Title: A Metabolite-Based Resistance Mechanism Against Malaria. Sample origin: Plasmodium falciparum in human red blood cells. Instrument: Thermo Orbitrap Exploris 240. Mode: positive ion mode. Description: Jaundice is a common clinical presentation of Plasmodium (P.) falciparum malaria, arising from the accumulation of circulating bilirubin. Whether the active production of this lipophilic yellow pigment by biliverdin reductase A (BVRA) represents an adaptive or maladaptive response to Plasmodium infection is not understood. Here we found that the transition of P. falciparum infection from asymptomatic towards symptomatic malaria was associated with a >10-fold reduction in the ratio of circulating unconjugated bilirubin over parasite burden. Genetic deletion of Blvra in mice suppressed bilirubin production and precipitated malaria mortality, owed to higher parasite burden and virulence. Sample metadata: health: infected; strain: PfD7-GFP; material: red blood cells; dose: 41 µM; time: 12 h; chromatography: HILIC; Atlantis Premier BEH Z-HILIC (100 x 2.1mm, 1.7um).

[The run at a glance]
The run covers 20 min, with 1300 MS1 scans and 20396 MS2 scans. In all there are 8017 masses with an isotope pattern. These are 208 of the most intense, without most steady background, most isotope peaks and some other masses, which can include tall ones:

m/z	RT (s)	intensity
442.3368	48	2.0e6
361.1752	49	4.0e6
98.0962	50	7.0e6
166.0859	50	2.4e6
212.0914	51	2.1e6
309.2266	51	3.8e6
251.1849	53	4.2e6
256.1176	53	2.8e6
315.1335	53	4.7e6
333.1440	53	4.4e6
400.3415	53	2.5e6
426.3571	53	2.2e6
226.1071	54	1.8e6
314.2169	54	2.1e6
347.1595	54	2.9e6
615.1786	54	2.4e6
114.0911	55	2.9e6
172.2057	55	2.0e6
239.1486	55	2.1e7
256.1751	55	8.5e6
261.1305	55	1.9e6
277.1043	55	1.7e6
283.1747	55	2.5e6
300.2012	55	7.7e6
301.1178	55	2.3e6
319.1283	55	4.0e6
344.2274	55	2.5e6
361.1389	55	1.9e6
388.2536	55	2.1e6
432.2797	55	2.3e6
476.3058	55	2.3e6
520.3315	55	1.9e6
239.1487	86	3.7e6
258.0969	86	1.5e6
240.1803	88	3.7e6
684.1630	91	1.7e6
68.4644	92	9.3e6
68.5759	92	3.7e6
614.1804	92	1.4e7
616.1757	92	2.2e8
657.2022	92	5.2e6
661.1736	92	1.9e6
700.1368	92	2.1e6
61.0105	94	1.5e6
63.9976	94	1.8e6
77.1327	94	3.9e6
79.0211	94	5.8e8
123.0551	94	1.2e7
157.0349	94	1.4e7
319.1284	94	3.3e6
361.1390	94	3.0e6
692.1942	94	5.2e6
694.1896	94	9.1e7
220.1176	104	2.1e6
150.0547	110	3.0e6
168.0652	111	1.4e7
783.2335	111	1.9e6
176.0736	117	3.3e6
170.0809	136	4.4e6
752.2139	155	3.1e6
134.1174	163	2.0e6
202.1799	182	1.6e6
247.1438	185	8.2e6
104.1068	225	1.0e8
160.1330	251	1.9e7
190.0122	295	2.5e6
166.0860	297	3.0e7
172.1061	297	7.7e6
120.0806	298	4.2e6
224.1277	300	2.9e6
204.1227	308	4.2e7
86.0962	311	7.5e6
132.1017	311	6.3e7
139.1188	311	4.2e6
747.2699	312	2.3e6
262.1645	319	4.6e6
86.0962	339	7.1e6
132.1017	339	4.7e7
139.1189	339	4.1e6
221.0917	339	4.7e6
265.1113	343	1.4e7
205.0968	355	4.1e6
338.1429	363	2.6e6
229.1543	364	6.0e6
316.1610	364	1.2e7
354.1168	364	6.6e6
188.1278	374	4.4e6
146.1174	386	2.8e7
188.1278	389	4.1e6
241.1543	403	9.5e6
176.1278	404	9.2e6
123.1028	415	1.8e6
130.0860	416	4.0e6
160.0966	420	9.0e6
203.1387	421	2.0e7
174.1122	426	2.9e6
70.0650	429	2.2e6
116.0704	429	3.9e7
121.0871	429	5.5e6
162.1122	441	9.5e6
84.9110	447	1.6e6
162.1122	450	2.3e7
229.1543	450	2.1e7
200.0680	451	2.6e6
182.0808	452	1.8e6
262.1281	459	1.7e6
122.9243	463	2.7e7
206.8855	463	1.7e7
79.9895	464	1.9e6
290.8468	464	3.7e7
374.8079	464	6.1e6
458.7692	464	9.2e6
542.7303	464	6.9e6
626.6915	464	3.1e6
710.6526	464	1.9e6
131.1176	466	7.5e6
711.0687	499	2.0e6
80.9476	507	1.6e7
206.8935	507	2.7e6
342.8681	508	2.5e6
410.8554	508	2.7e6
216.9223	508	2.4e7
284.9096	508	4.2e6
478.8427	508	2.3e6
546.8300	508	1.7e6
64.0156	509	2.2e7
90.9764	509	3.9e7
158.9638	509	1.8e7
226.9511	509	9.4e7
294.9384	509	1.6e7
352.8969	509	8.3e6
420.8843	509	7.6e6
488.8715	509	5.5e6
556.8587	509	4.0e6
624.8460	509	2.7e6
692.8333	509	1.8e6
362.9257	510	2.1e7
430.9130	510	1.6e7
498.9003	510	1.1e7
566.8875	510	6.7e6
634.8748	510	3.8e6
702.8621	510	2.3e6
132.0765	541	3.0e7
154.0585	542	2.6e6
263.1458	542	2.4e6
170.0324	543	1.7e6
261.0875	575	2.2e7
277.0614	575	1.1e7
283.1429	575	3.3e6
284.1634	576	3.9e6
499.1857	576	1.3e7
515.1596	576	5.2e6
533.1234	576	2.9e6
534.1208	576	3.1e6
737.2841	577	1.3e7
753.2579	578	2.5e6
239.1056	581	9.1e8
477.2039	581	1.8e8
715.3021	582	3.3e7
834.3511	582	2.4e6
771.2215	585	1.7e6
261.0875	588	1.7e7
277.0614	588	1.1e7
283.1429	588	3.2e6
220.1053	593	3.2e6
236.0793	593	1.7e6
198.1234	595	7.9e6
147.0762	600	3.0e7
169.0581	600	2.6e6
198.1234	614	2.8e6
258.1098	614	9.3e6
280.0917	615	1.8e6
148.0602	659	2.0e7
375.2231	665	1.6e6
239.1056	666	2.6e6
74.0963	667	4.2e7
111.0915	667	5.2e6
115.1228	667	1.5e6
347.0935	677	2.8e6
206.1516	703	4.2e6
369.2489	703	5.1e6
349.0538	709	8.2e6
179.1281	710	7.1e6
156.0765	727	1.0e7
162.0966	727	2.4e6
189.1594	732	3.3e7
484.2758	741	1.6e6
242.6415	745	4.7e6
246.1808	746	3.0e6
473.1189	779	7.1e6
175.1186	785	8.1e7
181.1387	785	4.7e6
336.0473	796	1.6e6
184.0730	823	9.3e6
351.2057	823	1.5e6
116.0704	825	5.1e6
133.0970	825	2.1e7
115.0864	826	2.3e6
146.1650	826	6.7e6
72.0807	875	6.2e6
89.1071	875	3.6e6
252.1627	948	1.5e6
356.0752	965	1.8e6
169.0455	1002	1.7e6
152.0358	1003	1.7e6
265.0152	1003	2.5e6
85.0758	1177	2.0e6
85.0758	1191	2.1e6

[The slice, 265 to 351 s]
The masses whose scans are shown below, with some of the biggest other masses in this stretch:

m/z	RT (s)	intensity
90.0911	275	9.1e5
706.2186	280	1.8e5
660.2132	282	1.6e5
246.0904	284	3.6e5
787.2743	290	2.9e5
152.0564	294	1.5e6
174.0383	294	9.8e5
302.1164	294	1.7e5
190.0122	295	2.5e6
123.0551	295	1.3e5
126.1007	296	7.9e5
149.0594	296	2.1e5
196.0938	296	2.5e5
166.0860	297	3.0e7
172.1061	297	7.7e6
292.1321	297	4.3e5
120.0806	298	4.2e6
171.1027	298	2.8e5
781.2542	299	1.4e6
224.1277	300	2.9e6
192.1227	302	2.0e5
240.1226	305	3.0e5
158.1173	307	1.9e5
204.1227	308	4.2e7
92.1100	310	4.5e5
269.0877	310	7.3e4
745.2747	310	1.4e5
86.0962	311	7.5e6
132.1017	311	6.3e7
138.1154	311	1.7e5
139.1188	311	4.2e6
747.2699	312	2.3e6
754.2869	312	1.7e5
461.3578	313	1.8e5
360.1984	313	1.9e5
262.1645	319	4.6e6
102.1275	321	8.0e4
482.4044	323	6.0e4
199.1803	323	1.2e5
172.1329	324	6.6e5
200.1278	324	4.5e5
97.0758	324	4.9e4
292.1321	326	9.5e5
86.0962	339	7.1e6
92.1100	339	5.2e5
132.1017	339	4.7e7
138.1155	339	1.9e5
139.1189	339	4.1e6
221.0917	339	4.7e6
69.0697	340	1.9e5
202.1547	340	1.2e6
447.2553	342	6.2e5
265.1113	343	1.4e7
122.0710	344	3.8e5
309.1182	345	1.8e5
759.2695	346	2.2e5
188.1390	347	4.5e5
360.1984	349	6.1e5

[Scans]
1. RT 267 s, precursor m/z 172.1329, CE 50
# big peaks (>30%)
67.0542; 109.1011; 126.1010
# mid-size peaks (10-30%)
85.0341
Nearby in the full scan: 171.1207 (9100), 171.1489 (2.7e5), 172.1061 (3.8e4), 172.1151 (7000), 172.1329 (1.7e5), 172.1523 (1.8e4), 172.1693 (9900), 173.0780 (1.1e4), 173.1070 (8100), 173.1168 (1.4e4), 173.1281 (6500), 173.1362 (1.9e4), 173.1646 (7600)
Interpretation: Composition C9H18NO2+; not identified further. Estimated probability 1.00. Likely class: Carboxylic acids and derivatives.
Peak assignments: 67.0542 = C5H7+; 109.1011 = C8H13+ loss of CH5NO2

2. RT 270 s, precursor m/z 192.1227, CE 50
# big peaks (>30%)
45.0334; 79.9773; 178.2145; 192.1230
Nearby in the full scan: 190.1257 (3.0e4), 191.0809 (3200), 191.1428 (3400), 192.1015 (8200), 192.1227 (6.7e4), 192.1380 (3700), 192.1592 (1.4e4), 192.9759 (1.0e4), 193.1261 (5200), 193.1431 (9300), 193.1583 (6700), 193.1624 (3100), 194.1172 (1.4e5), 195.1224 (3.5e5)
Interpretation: Composition C8H18NO4+; not identified further.

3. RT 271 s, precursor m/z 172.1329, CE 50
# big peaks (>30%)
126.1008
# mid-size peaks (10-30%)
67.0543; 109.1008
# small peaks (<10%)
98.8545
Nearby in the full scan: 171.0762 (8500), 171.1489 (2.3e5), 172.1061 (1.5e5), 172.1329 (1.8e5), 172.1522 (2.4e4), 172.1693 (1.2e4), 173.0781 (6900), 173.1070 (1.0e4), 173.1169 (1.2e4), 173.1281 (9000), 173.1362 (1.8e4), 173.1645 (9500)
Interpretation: Composition C9H18NO2+; not identified further. A better scan would help confirm this. Some main peaks are unassigned, so the spectrum may be mixed. The spectrum may be mixed.

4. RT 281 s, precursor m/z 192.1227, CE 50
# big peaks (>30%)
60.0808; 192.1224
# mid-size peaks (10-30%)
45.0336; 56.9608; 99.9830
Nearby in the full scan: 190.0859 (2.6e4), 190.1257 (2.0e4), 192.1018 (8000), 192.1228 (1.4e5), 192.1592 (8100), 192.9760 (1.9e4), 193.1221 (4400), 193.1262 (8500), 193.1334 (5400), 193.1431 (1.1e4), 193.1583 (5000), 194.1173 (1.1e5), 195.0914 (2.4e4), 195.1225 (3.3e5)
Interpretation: Composition C8H18NO4+; not identified further. Estimated probability 0.95.
Peak assignments: 45.0336 = C2H5O+; 60.0808 = C3H10N+; 192.1224 = C8H18NO4+ (precursor)

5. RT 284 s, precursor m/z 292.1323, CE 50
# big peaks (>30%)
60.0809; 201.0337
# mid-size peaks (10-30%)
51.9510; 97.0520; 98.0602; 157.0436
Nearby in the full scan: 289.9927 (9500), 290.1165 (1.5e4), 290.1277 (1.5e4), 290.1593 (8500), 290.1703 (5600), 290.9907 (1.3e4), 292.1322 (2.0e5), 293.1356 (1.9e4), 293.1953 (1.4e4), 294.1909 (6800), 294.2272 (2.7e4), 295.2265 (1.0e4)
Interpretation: Candidate ion formulas, none certain: C19H18NO2+ 0.22.

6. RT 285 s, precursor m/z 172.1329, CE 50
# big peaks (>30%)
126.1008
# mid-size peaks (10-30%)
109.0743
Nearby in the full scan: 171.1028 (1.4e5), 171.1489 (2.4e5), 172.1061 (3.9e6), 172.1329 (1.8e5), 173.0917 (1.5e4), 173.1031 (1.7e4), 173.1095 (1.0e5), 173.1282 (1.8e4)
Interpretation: Composition C9H18NO2+; not identified further. A better scan would help confirm this. Some main peaks are unassigned, so the spectrum may be mixed. The spectrum may be mixed.

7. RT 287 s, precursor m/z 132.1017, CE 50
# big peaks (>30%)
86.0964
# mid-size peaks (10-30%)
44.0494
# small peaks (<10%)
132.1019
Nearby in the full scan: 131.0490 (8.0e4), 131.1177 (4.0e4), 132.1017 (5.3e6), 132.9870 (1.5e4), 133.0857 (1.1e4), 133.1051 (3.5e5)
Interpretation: Likely Leucine, CC(C)CC(N)C(=O)O or a close isomer (C6H13NO2, [M+H]+). Estimated probability 0.82.
Peak assignments: 44.0494 = C2H6N+ loss of C4H8O2; 86.0964 = C5H12N+ loss of CH2O2; 132.1019 = C6H14NO2+ (precursor)

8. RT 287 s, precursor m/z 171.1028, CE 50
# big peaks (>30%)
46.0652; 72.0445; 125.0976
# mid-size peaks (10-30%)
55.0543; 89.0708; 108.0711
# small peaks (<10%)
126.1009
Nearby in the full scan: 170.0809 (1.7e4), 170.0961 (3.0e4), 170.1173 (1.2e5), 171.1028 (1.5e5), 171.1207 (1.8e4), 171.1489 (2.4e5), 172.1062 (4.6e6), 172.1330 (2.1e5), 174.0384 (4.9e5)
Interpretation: Precursor loses CH2O2 to 125.0976. The spectrum may be mixed.

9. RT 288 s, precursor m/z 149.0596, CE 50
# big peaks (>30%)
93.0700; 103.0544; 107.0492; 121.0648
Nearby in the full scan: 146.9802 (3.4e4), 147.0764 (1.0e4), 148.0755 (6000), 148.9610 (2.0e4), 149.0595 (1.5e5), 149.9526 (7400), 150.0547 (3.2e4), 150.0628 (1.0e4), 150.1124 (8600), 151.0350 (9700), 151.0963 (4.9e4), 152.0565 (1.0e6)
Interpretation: Ion C9H9O2+, likely [M+H]+ of C9H8O2; structure open. Estimated probability 0.83.
Peak assignments: 93.0700 = C7H9+ loss of C2O2; 103.0544 = C8H7+ loss of CH2O2; 107.0492 = C7H7O+ loss of C2H2O; 121.0648 = C8H9O+ loss of CO

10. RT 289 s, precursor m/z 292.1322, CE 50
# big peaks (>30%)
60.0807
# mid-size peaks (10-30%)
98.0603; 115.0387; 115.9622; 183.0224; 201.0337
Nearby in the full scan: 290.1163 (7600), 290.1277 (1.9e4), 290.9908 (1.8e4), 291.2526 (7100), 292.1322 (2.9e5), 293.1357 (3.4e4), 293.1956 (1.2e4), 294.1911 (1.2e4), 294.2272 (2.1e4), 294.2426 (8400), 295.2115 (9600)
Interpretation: Candidate ion formulas, none certain: C11H22N3O4S+ 0.31; C19H18NO2+ 0.16.

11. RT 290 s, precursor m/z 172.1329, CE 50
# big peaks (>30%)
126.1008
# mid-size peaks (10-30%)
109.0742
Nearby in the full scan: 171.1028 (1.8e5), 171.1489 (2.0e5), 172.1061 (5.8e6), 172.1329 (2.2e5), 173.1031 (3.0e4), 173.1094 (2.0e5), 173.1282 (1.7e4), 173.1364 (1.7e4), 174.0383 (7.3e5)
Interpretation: Composition C9H18NO2+; not identified further. A better scan would help confirm this. Some main peaks are unassigned, so the spectrum may be mixed. The spectrum may be mixed.

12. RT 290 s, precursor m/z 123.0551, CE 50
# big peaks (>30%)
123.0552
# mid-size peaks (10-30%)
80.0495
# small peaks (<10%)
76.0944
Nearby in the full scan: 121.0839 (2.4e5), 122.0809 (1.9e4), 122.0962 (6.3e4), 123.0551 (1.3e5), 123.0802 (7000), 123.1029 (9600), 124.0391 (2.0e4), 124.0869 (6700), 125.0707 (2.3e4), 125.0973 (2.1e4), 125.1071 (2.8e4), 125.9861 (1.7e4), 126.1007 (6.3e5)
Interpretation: Ion C6H7N2O+, likely [M+H]+ of C6H6N2O; structure open. A better scan would help confirm this. Estimated probability 0.81.
Candidates for C6H6N2O [M+H]+, with the chance of each: Nicotinamide, NC(=O)c1cccnc1, p=0.39; Isonicotinamide, NC(=O)c1ccncc1, p=0.09; 4H-pyrrolo[1,2-e][1,2,5]oxadiazine, C1=NOc2cccn2C1, p=0.05; none of these, p=0.47
Peak assignments: 80.0495 = C5H6N+ loss of HNCO; 123.0552 = C6H7N2O+ (precursor)

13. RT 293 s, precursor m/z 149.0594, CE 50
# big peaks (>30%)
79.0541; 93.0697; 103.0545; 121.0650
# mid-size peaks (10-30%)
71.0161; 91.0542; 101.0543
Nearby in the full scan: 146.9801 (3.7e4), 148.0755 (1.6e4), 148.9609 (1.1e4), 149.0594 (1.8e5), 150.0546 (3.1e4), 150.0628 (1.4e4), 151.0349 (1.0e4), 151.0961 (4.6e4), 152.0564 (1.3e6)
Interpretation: Composition C9H9O2+; not identified further. Estimated probability 1.00.
Peak assignments: 79.0541 = C6H7+ loss of C3H2O2; 91.0542 = C7H7+ loss of C2H2O2; 93.0697 = C7H9+ loss of C2O2; 103.0545 = C8H7+ loss of CH2O2; 121.0650 = C8H9O+ loss of CO

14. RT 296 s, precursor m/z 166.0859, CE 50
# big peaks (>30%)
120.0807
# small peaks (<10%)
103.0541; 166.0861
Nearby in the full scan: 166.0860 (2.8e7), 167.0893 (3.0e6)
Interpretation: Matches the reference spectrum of Phenylalanine. Formula C9H11NO2, ion [M+H]+, structure c1ccccc1CC(N)C(=O)O. Stereochemistry is not determined.
Peak assignments: 103.0541 = C8H7+ loss of CH5NO2; 120.0807 = C8H10N+ loss of CH2O2; 166.0861 = C9H12NO2+ (precursor)

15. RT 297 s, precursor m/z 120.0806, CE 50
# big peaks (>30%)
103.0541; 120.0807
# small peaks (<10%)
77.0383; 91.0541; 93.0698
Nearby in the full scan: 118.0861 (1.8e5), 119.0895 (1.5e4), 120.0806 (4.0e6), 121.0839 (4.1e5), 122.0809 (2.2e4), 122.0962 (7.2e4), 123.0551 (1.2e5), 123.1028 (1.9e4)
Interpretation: Comes out with scan 14, which has this ion among its fragments, so it may be a piece formed before the scan. Without that clue: Composition C8H10N+; not identified further. Possibly formed in the source. Estimated probability 1.00.
Peak assignments: 91.0541 = C7H7+ loss of CH3N; 93.0698 = C7H9+ loss of HCN; 103.0541 = C8H7+ loss of NH3; 120.0807 = C8H10N+ (precursor)

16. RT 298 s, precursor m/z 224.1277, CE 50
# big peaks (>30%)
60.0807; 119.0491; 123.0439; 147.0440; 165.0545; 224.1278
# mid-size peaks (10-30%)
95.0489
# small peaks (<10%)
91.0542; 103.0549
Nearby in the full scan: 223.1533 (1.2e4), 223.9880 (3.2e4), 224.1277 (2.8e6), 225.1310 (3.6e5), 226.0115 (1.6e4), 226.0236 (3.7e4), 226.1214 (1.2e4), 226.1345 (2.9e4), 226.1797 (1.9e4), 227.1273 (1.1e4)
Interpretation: Composition C12H18NO3+; not identified further. Estimated probability 1.00. Likely class: Carboxylic acids and derivatives.
Peak assignments: 60.0807 = C3H10N+; 91.0542 = C7H7+; 95.0489 = C6H7O+; 119.0491 = C8H7O+; 123.0439 = C7H7O2+; 147.0440 = C9H7O2+; 165.0545 = C9H9O3+ loss of C3H9N; 224.1278 = C12H18NO3+ (precursor)

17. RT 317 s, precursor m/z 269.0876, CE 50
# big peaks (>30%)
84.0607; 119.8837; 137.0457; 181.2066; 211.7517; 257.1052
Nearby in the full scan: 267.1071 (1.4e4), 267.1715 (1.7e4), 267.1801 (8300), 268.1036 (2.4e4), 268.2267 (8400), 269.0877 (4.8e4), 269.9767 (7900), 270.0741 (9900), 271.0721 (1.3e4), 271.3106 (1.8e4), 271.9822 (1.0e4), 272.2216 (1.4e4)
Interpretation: Ion formula probably C10H13N4O5+. Some main peaks are unassigned, so the spectrum may be mixed.

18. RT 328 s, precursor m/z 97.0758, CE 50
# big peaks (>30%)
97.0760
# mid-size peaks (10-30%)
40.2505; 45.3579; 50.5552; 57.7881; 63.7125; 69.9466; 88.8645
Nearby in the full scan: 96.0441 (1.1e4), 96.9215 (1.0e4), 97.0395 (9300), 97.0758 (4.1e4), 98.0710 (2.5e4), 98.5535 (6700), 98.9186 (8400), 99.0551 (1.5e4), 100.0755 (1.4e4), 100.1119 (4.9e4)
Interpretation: Composition C5H9N2+; not identified further. A better scan would help confirm this.

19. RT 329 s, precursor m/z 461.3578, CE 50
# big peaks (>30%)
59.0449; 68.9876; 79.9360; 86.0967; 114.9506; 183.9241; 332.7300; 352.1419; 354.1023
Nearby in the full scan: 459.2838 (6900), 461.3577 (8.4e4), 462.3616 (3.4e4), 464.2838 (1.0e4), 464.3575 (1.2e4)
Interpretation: Composition C24H49N2O6+; not identified further. A better scan would help confirm this. Some main peaks are unassigned, so the spectrum may be mixed.

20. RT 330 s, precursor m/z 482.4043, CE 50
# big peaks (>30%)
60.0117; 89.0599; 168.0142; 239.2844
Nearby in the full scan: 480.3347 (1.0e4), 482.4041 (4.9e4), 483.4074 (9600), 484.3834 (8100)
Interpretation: Ion formula probably C25H56NO7+. A better scan would help confirm this.

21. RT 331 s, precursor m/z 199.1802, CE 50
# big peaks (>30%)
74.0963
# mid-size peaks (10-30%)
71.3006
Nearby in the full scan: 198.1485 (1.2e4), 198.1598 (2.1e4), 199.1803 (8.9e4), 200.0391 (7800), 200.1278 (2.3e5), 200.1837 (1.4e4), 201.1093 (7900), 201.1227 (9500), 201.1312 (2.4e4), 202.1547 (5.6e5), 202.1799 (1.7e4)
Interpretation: Ion C11H23N2O+, likely [M+H]+ of C11H22N2O; structure open. Estimated probability 0.89. Likely class: Organic carbonic acids and derivatives. A better scan would help confirm this.
Candidates for C11H22N2O [M+H]+, with the chance of each: 3-cyclohexyl-1,1-diethylurea, CCN(CC)C(=O)NC1CCCCC1, p=0.18; none of these, p=0.82
Peak assignments: 74.0963 = C4H12N+

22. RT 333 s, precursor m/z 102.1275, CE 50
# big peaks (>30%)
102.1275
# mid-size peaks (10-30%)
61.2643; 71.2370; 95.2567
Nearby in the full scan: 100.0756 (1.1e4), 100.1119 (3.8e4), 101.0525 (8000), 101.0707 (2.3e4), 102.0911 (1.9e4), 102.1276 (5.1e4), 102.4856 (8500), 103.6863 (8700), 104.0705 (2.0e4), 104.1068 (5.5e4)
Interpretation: Composition C6H16N+; not identified further. A better scan would help confirm this.

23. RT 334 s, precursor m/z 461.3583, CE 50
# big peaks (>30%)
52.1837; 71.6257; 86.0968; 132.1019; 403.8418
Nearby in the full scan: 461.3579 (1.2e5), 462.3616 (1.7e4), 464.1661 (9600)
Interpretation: Composition C24H49N2O6+; not identified further. A better scan would help confirm this. Estimated probability 0.93.
Peak assignments: 86.0968 = C5H12N+; 132.1019 = C6H14NO2+

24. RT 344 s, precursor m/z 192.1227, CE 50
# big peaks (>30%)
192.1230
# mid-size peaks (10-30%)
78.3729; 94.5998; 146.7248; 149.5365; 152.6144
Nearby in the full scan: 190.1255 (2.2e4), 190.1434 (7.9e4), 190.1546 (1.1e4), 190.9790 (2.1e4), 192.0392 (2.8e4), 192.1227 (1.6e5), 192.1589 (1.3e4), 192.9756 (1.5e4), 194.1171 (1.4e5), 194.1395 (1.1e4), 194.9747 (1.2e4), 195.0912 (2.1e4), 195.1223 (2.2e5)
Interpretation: Composition C8H18NO4+; not identified further. A better scan would help confirm this. Some main peaks are unassigned, so the spectrum may be mixed.

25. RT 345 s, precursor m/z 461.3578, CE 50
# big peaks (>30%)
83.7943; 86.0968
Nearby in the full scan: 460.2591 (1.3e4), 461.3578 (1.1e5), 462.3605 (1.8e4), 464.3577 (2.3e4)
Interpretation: Composition C24H49N2O6+; not identified further. A better scan would help confirm this. Estimated probability 0.91.
Peak assignments: 86.0968 = C5H12N+

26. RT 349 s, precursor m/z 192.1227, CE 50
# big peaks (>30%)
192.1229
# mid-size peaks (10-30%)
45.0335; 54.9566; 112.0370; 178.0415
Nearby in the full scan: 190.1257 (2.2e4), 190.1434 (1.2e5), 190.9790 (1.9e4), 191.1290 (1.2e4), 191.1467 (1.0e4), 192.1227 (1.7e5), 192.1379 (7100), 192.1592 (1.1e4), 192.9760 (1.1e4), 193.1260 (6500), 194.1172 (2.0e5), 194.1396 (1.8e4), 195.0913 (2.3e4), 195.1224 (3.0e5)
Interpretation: Composition C8H18NO4+; not identified further.

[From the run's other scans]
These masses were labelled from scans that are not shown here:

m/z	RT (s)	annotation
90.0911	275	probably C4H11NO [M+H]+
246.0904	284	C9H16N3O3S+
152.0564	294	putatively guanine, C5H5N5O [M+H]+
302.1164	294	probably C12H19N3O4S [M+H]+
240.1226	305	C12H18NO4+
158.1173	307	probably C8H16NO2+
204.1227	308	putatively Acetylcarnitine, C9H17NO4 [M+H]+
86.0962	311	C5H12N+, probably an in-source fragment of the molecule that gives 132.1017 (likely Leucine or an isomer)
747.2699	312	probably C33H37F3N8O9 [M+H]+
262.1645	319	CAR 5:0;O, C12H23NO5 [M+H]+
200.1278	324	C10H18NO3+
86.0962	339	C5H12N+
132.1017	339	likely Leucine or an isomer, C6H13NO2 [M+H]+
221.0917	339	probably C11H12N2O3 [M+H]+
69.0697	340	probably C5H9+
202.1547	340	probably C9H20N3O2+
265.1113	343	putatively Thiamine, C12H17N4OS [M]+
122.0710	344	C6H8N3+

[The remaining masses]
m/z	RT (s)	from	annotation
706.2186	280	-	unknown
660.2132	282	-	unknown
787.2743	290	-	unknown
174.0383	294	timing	probably [M+Na]+ of the molecule that gives 152.0564 (putatively guanine)
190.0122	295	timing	probably [M+K]+ of the molecule that gives 152.0564 (putatively guanine)
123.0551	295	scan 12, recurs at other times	probably C6H6N2O [M+H]+ (perhaps background, or a peak's tail)
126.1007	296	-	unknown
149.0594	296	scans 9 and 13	probably C9H8O2 [M+H]+
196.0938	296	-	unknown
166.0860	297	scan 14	putatively Phenylalanine, C9H11NO2 [M+H]+
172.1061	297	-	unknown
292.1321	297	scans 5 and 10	unknown
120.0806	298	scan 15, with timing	C8H10N+, probably an in-source fragment of the molecule that gives 166.0860 (putatively Phenylalanine)
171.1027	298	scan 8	unknown
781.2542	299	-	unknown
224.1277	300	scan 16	C12H18NO3+
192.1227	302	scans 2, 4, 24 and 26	probably C8H18NO4+
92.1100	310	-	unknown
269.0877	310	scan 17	tentatively C10H13N4O5+ (the spectrum may be mixed)
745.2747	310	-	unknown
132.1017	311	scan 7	likely Leucine or an isomer, C6H13NO2 [M+H]+
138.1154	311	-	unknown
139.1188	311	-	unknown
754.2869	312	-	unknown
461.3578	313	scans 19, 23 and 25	probably C24H49N2O6+ (the spectrum may be mixed)
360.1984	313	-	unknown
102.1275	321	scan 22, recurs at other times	probably C6H16N+ (perhaps background, or a peak's tail)
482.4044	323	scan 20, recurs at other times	tentatively C25H56NO7+ (perhaps background, or a peak's tail)
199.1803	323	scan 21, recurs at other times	probably C11H22N2O [M+H]+ (perhaps background, or a peak's tail)
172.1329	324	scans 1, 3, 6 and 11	C9H18NO2+
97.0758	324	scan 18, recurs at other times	probably C5H9N2+ (perhaps background, or a peak's tail)
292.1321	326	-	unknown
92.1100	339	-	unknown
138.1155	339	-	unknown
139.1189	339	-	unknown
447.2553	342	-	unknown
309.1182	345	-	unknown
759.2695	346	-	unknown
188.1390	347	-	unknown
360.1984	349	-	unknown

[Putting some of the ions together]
- At 294 s, 3 masses probably come from one molecule, putatively guanine (C5H5N5O): 152.0564 [M+H]+, 174.0383 [M+Na]+ and 190.0122 [M+K]+.
- At 297 s, 2 masses probably come from one molecule, putatively Phenylalanine (C9H11NO2): 166.0860 [M+H]+ and 120.0806 fragment.
- At 311 s, 2 masses probably come from one molecule, likely Leucine or an isomer (C6H13NO2): 132.1017 [M+H]+ and 86.0962 fragment.